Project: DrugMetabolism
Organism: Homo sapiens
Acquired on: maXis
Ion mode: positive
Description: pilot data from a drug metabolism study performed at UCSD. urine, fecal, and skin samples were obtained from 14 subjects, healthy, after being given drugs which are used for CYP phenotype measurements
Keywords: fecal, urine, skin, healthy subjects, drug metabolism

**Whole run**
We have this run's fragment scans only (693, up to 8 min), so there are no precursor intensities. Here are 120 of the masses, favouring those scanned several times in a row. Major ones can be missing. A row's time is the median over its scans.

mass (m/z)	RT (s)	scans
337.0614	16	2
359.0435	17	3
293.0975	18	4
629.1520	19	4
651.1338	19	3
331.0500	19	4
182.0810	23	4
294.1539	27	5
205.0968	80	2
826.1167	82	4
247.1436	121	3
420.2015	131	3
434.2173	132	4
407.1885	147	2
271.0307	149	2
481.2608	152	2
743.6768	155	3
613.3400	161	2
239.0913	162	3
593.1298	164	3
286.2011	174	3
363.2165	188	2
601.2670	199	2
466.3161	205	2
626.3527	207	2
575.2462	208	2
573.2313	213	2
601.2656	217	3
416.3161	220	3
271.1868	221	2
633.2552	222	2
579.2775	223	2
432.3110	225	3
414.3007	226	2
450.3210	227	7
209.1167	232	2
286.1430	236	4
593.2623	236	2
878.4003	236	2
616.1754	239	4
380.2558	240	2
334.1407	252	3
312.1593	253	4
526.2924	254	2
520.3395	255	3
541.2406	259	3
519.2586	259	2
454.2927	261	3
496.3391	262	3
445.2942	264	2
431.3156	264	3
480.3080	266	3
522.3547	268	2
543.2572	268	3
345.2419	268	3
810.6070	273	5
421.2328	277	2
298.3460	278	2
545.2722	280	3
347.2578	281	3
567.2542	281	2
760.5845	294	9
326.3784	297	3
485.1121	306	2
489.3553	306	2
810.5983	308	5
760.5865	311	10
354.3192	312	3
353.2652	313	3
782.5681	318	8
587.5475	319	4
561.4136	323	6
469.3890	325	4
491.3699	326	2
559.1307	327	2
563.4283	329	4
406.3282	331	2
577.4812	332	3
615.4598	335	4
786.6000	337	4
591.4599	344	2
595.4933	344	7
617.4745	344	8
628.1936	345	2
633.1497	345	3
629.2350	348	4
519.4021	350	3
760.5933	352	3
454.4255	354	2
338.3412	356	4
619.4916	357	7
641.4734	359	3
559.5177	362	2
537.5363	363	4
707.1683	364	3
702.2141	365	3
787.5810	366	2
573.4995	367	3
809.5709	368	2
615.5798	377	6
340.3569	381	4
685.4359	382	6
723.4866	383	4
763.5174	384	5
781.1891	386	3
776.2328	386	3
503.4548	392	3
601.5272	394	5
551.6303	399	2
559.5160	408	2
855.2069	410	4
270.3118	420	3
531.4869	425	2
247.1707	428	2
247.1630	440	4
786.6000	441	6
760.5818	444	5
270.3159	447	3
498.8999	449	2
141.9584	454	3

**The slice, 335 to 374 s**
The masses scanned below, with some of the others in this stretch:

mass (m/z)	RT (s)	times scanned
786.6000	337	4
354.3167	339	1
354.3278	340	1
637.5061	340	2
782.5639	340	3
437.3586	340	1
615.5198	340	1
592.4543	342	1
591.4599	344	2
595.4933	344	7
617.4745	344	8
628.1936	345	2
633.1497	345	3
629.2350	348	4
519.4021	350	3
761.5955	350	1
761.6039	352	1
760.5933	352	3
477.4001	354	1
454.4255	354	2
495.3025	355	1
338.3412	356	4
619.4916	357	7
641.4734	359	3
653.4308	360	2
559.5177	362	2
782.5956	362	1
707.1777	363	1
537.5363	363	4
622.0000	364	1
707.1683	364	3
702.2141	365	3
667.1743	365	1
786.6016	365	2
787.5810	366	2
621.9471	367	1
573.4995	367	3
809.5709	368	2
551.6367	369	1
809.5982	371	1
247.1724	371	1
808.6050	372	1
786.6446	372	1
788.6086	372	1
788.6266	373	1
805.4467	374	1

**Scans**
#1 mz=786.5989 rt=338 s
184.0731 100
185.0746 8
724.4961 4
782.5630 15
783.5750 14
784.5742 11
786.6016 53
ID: Level 3: PC 36:2 | C44H84NO8P | [M+H]+.
Assigned peaks:
- m/z 184.0731 C5H15NO4P+
- m/z 786.6016 precursor

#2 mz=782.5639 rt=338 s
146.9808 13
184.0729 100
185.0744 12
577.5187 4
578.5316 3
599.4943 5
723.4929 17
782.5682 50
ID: Composition C42H82NNaO8P+; not identified further.
Assigned peaks:
- m/z 146.9808 C2H5NaO4P+
- m/z 723.4929 C39H73NaO8P+
- m/z 782.5682 precursor

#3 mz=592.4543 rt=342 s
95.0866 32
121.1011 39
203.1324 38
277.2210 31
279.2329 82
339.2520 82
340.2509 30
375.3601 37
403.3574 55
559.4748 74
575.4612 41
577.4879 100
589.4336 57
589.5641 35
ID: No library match. Formula: undetermined. Low-mass fragments fit 121.1011 C9H13+.

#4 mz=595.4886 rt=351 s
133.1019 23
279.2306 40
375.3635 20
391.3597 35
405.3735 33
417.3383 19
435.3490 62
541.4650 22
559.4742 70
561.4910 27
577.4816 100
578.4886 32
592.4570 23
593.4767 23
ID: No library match. Formula: undetermined.

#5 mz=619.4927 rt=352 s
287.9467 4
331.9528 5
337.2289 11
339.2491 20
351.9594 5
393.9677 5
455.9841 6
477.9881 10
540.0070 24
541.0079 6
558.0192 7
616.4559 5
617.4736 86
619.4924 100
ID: Tentative composition C38H67O6+. This scan alone may not settle the call.

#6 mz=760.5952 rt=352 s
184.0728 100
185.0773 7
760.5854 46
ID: A weak lead: SM 36:3;O3, C41H79N2O7P, [M+NH4]+. This scan alone may not settle the call.
Assigned peaks:
- m/z 184.0728 C5H15NO4P+

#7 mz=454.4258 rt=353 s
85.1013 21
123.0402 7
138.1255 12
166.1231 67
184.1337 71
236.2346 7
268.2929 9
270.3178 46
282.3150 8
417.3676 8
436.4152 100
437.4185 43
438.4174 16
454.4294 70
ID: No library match. Formula candidates: C28H56NO3+, score 0.90. Top candidate: [M+H]+ of C28H55NO3. If C28H56NO3+: assigned ions: 436.4152 C28H54NO2+, 282.3150 C19H40N+, 184.1337 C10H18NO2+, 166.1231 C10H16NO+, 85.1013 C6H13+. Mass differences fit H2O to 436.4152.

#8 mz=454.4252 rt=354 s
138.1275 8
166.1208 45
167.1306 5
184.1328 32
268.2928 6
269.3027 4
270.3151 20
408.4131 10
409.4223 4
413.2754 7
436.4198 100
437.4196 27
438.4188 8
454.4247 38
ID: Composition C28H56NO3+; not identified further. This scan alone may not settle the call.

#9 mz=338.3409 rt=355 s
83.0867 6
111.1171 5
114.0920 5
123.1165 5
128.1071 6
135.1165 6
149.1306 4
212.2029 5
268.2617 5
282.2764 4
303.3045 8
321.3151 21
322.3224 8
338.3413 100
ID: Likely formula C22H43NO ([M+H]+, ion C22H44NO+).
Assigned peaks:
- m/z 111.1171 C8H15+
- m/z 114.0920 C6H12NO+
- m/z 123.1165 C9H15+
- m/z 128.1071 C7H14NO+
- m/z 135.1165 C10H15+
- m/z 303.3045 C22H39+
- m/z 321.3151 C22H41O+
- m/z 338.3413 precursor

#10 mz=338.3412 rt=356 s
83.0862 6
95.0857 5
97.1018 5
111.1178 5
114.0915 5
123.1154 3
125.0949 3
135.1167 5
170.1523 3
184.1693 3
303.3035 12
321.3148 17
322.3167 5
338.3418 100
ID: Likely formula C22H43NO ([M+H]+, ion C22H44NO+). This scan alone may not settle the call.
Assigned peaks:
- m/z 83.0862 C6H11+
- m/z 95.0857 C7H11+
- m/z 97.1018 C7H13+
- m/z 114.0915 C6H12NO+
- m/z 135.1167 C10H15+
- m/z 184.1693 C11H22NO+
- m/z 303.3035 C22H39+
- m/z 321.3148 C22H41O+
- m/z 338.3418 precursor

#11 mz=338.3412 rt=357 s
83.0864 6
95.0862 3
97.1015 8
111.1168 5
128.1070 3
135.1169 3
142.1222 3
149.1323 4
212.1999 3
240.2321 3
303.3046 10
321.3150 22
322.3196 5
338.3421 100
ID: FA 22:1 amide, C22H43NO, [M+H]+ (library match).
Assigned peaks:
- m/z 83.0864 C6H11+
- m/z 95.0862 C7H11+
- m/z 97.1015 C7H13+
- m/z 111.1168 C8H15+
- m/z 128.1070 C7H14NO+
- m/z 135.1169 C10H15+
- m/z 142.1222 C8H16NO+
- m/z 149.1323 C11H17+
- m/z 212.1999 C13H26NO+
- m/z 240.2321 C15H30NO+
- m/z 303.3046 C22H39+
- m/z 321.3150 C22H41O+
- m/z 338.3421 precursor

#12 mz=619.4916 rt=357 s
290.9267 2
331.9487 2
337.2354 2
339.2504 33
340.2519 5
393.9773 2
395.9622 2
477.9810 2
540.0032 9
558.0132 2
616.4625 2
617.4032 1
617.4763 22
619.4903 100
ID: Tentative composition C38H67O6+. This scan alone may not settle the call.

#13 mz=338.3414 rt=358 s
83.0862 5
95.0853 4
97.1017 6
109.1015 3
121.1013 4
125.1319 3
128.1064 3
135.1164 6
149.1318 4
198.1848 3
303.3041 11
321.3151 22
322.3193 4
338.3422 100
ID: A weak lead: FA 22:1 amide, C22H43NO, [M+H]+.
Assigned peaks:
- m/z 83.0862 C6H11+
- m/z 95.0853 C7H11+
- m/z 97.1017 C7H13+
- m/z 109.1015 C8H13+
- m/z 121.1013 C9H13+
- m/z 125.1319 C9H17+
- m/z 128.1064 C7H14NO+
- m/z 135.1164 C10H15+
- m/z 149.1318 C11H17+
- m/z 198.1848 C12H24NO+
- m/z 303.3041 C22H39+
- m/z 321.3151 C22H41O+
- m/z 338.3422 precursor

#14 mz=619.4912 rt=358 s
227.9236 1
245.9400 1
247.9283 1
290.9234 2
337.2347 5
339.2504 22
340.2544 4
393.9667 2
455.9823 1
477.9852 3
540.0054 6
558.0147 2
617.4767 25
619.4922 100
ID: Tentative composition C38H67O6+. This scan alone may not settle the call.

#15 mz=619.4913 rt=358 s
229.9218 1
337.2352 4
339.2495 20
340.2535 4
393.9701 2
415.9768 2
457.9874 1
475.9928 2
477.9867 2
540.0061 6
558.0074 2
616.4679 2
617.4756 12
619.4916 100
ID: Tentative composition C38H67O6+. This scan alone may not settle the call.

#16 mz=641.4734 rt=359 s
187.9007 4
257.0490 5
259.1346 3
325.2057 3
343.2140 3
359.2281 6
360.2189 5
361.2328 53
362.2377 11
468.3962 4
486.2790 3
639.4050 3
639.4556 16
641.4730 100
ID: Tentative composition C40H65O6+. This scan alone may not settle the call.

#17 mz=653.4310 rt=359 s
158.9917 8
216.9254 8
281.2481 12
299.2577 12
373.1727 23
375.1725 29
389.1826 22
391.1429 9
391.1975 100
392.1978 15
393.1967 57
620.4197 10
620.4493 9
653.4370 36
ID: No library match. Formula: undetermined.

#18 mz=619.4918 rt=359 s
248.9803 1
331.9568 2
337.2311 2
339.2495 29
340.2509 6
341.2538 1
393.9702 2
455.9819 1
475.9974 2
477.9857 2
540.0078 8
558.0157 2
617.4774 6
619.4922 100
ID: Tentative composition C38H67O6+. This scan alone may not settle the call.

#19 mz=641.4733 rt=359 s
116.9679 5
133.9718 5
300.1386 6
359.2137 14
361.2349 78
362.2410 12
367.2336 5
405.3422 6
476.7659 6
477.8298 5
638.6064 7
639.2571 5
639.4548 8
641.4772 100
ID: Tentative composition C40H65O6+. This scan alone may not settle the call.

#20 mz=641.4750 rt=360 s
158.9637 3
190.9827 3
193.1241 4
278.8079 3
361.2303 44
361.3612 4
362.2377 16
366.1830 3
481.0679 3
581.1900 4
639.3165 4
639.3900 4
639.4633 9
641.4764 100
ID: Tentative composition C40H65O6+.

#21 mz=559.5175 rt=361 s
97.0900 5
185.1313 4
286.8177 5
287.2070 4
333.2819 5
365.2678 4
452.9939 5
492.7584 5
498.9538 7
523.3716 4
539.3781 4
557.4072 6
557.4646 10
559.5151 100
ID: Tentative composition C34H68N2NaO2+. This ion alone may not settle the call.

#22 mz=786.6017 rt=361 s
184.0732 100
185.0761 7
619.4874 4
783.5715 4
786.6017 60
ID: phosphatidylcholine; PC 36:2; C44H84NO8P; [M+H]+.
Assigned peaks:
- m/z 184.0732 C5H15NO4P+
- m/z 786.6017 precursor

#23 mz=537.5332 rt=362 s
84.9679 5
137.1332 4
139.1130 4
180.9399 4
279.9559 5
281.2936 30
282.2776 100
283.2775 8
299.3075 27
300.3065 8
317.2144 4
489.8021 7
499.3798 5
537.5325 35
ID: Tentatively N-[2-(hexadecanoylamino)ethyl]hexadecanamide, CCCCCCCCCCCCCCCC(=O)NCCNC(=O)CCCCCCCCCCCCCCC or a related isomer (C34H68N2O2, [M+H]+). Class: Fatty Acyls. This scan alone may not settle the call.
Assigned peaks:
- m/z 281.2936 C18H37N2+
- m/z 282.2776 C18H36NO+
- m/z 537.5325 precursor

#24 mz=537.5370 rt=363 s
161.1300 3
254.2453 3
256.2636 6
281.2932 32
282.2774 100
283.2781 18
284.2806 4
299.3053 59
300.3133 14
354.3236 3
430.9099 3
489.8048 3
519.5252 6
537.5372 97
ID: Tentatively N-[2-(hexadecanoylamino)ethyl]hexadecanamide, CCCCCCCCCCCCCCCC(=O)NCCNC(=O)CCCCCCCCCCCCCCC or a related isomer (C34H68N2O2, [M+H]+). Class: Fatty Acyls.
Assigned peaks:
- m/z 256.2636 C16H34NO+
- m/z 282.2774 C18H36NO+
- m/z 299.3053 C18H39N2O+
- m/z 519.5252 C34H67N2O+
- m/z 537.5372 precursor

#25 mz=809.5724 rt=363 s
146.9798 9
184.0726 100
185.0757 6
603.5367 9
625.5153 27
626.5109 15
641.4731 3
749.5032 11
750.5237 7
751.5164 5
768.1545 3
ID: Tentative composition C43H83N2NaO8P+. This ion alone may not settle the call.

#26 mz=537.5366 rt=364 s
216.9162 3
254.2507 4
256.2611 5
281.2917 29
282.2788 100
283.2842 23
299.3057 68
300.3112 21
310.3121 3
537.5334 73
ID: Tentatively N-[2-(hexadecanoylamino)ethyl]hexadecanamide, CCCCCCCCCCCCCCCC(=O)NCCNC(=O)CCCCCCCCCCCCCCC or a related isomer (C34H68N2O2, [M+H]+). Class: Fatty Acyls. This scan alone may not settle the call.
Assigned peaks:
- m/z 282.2788 C18H36NO+
- m/z 299.3057 C18H39N2O+
- m/z 537.5334 precursor

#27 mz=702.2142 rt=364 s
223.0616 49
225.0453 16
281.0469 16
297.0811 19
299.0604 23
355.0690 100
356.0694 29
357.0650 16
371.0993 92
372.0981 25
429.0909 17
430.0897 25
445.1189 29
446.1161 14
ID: Likely siloxane background ion. This scan alone may not settle the call.

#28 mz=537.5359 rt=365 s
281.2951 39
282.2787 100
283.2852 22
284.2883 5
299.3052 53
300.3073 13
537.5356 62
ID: Tentatively N-[2-(hexadecanoylamino)ethyl]hexadecanamide, CCCCCCCCCCCCCCCC(=O)NCCNC(=O)CCCCCCCCCCCCCCC or a related isomer (C34H68N2O2, [M+H]+).
Assigned peaks:
- m/z 281.2951 C18H37N2+
- m/z 282.2787 C18H36NO+
- m/z 299.3052 C18H39N2O+
- m/z 537.5356 precursor

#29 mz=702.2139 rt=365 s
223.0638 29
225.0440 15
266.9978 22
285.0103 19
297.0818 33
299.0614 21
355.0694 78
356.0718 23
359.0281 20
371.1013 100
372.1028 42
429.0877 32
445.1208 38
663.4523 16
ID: Likely siloxane background ion.

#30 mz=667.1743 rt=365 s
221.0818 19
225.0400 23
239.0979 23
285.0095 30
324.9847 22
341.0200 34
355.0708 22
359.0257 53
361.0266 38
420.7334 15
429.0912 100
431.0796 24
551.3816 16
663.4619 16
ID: Likely siloxane background ion. This scan alone may not settle the call.

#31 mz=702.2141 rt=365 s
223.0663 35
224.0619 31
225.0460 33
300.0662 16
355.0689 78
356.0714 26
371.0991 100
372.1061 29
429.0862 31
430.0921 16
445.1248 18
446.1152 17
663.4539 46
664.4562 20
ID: Likely siloxane background ion. This scan alone may not settle the call.

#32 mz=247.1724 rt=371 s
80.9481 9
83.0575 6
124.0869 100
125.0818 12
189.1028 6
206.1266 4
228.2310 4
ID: Possibly a dimer of the ion at 124.0869. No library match. Formula: undetermined.

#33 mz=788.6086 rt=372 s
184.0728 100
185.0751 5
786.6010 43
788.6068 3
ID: Tentative composition C44H85NO8P+. What was isolated is the M+2 isotope of that ion.

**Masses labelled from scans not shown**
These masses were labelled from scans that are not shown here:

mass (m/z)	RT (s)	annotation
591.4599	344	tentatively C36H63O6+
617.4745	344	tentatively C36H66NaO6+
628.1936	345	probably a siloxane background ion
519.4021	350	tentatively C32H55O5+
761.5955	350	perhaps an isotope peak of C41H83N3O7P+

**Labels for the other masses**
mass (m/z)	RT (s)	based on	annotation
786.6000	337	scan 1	PC 36:2, C44H84NO8P [M+H]+
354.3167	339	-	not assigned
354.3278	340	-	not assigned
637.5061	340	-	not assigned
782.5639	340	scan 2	C42H82NNaO8P+
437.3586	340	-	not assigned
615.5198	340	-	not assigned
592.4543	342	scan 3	not assigned
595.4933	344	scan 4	not assigned
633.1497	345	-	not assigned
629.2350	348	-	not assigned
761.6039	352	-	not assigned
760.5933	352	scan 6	tentatively SM 36:3;O3, C41H79N2O7P [M+NH4]+
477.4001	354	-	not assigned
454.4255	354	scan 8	probably C28H56NO3+
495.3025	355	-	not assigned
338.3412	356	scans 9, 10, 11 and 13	putatively FA 22:1 amide, C22H43NO [M+H]+, usually a lab contaminant
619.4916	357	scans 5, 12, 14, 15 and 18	tentatively C38H67O6+
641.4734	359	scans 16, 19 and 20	tentatively C40H65O6+
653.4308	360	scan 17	not assigned
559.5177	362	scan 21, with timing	probably [M+Na]+ of the molecule that gives 537.5363 (tentatively N-[2-(hexadecanoylamino)ethyl]hexadecanamide or an isomer), usually a lab contaminant
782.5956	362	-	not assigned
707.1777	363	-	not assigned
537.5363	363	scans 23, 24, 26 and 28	tentatively N-[2-(hexadecanoylamino)ethyl]hexadecanamide or an isomer, C34H68N2O2 [M+H]+, usually a lab contaminant
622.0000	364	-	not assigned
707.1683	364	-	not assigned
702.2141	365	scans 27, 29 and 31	probably a siloxane background ion
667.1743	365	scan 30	probably a siloxane background ion
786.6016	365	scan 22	PC 36:2, C44H84NO8P [M+H]+
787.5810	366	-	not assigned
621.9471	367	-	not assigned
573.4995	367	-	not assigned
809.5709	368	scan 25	tentatively C43H83N2NaO8P+
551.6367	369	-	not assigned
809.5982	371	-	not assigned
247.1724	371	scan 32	not assigned
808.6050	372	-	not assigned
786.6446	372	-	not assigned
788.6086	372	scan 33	perhaps an isotope peak of C44H85NO8P+
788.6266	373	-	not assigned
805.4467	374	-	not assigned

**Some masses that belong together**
- At 363 s, 2 masses probably come from one molecule, tentatively N-[2-(hexadecanoylamino)ethyl]hexadecanamide or an isomer (C34H68N2O2), usually a lab contaminant: 537.5363 [M+H]+ and 559.5177 [M+Na]+.